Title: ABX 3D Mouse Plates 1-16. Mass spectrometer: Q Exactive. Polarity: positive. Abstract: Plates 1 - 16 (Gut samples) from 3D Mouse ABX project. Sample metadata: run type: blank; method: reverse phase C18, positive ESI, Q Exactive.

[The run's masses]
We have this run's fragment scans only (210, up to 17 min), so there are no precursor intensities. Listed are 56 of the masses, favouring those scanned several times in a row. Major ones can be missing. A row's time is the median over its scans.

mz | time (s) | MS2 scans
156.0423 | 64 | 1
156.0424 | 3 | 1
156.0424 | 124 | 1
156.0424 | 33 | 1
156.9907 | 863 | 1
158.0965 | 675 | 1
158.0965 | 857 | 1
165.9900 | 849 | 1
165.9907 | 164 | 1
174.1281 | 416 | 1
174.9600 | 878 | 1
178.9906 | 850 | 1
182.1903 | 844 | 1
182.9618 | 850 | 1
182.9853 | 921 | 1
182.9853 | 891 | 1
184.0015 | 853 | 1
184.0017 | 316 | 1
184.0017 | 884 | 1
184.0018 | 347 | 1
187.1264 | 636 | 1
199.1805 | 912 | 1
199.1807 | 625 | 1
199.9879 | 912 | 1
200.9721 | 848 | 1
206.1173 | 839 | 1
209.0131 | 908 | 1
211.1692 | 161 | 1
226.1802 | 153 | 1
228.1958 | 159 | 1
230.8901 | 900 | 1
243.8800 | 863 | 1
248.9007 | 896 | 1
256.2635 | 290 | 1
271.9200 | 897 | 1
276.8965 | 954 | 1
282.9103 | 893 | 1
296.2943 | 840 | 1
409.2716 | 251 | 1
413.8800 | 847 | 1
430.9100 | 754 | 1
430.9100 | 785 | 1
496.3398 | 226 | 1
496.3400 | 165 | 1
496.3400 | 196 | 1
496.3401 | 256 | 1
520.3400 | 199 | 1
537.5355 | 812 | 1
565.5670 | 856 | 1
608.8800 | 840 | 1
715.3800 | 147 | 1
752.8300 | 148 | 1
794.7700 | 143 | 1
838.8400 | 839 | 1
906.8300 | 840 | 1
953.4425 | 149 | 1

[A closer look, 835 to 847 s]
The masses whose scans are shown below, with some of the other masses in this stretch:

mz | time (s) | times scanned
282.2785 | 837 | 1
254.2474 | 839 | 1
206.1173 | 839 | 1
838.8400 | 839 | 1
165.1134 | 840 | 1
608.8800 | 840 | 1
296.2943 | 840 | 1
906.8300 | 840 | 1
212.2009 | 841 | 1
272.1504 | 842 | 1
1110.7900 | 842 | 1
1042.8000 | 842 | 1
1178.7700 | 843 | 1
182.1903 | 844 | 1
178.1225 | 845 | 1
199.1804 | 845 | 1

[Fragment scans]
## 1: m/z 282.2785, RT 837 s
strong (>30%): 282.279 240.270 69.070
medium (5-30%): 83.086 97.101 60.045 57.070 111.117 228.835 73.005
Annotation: Ion formula C18H36NO+; adduct and structure open.
Possible structures (probability):
- 41% N-[(E)-hexadec-2-enyl]acetamide, CCCCCCCCCCCCCC=CCNC(C)=O as [M+H]+
- 8% N-[(2S,3R)-3-hydroxyhexadecan-2-yl]acetamide, CCCCCCCCCCCCCC(O)C(C)NC(C)=O as [M+H-H2O]+
- 51% other
Peak assignments:
- 282.279 C18H36NO+ (precursor)
- 240.270 C16H34N+ loss of C2H2O
- 111.117 C8H15+ loss of C10H21NO
- 97.101 C7H13+ loss of C11H23NO
- 83.086 C6H11+ loss of C12H25NO
- 69.070 C5H9+
- 60.045 C2H6NO+
- 57.070 C4H9+

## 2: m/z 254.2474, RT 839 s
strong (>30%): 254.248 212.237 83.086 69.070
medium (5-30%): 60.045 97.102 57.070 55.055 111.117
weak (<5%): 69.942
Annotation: Ion formula C16H32NO+; adduct and structure open.
Peak assignments:
- 254.248 C16H32NO+ (precursor)
- 212.237 C14H30N+ loss of C2H2O
- 111.117 C8H15+ loss of C8H17NO
- 97.102 C7H13+ loss of C9H19NO
- 83.086 C6H11+ loss of C10H21NO
- 69.070 C5H9+ loss of C11H23NO
- 60.045 C2H6NO+ loss of C14H26
- 57.070 C4H9+ loss of C12H23NO
- 55.055 C4H7+ loss of C12H25NO

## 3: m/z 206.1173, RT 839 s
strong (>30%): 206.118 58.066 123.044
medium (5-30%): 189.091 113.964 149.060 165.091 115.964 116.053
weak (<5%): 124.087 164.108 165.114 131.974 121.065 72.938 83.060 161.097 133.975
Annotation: Ion formula C12H16NO2+; adduct and structure open.
Peak assignments:
- 206.118 C12H16NO2+ (precursor)
- 189.091 C12H13O2+ loss of NH3
- 165.091 C10H13O2+ loss of C2H3N
- 164.108 C10H14NO+ loss of C2H2O
- 161.097 C11H13O+ loss of CH3NO
- 149.060 C9H9O2+ loss of C3H7N
- 123.044 C7H7O2+ loss of C5H9N
- 121.065 C8H9O+ loss of C4H7NO
- 58.066 C3H8N+ loss of C9H8O2

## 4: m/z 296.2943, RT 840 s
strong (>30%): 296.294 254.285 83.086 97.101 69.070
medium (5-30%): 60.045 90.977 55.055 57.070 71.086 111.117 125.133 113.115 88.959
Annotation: Ion formula C19H38NO+; adduct and structure open.
Peak assignments:
- 296.294 C19H38NO+ (precursor)
- 254.285 C17H36N+ loss of C2H2O
- 125.133 C9H17+ loss of C10H21NO
- 111.117 C8H15+ loss of C11H23NO
- 97.101 C7H13+ loss of C12H25NO
- 83.086 C6H11+
- 71.086 C5H11+
- 69.070 C5H9+
- 60.045 C2H6NO+
- 57.070 C4H9+
- 55.055 C4H7+

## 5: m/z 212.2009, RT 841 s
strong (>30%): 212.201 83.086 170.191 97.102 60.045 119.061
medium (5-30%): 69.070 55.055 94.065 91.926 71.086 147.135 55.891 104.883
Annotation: Ion formula C13H26NO+; adduct and structure open.
Peak assignments:
- 212.201 C13H26NO+ (precursor)
- 170.191 C11H24N+ loss of C2H2O
- 97.102 C7H13+ loss of C6H13NO
- 94.065 C6H8N+
- 83.086 C6H11+ loss of C7H15NO
- 71.086 C5H11+ loss of C8H15NO
- 69.070 C5H9+ loss of C8H17NO
- 60.045 C2H6NO+ loss of C11H20
- 55.055 C4H7+ loss of C9H19NO

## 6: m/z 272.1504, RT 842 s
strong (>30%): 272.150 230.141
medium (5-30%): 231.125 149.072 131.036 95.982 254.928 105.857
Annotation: Formula C14H17N5O ([M+H]+), rings plus double bonds: 9. No structure assigned.
Peak assignments:
- 272.150 C14H18N5O+ (precursor)
- 231.125 C12H15N4O+ loss of C2H3N
- 230.141 C12H16N5+ loss of C2H2O
- 149.072 C8H9N2O+ loss of C6H9N3

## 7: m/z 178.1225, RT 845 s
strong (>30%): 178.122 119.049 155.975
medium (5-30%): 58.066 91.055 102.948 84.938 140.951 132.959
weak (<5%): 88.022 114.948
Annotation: Ion formula C11H16NO+; adduct and structure open.
Possible structures for C11H16NO [M]+ (probability):
- 23% trimethyl(phenacyl)azanium, C[N+](C)(C)CC(=O)c1ccccc1
- 18% (3-formylphenyl)methyl-trimethylazanium, C[N+](C)(C)Cc1cccc(C=O)c1
- 17% (2-formylphenyl)methyl-trimethylazanium, C[N+](C)(C)Cc1ccccc1C=O
- 4% (4-formylphenyl)methyl-trimethylazanium, C[N+](C)(C)Cc1ccc(C=O)cc1
- 38% other
Peak assignments:
- 178.122 C11H16NO+ (precursor)
- 119.049 C8H7O+ loss of C3H9N
- 91.055 C7H7+ loss of C4H9NO
- 58.066 C3H8N+ loss of C8H8O

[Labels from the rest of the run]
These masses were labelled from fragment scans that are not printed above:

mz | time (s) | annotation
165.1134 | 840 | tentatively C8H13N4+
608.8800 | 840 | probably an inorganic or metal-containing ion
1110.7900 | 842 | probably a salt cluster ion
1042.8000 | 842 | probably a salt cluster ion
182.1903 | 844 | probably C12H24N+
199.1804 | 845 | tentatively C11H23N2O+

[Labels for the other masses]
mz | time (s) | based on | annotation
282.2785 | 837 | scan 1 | C18H36NO+
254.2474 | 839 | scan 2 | C16H32NO+
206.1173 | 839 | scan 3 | C12H16NO2+
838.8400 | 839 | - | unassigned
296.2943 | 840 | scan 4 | C19H38NO+
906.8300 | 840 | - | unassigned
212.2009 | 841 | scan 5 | C13H26NO+
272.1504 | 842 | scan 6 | probably C14H17N5O [M+H]+
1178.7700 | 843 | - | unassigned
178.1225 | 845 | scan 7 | C11H16NO+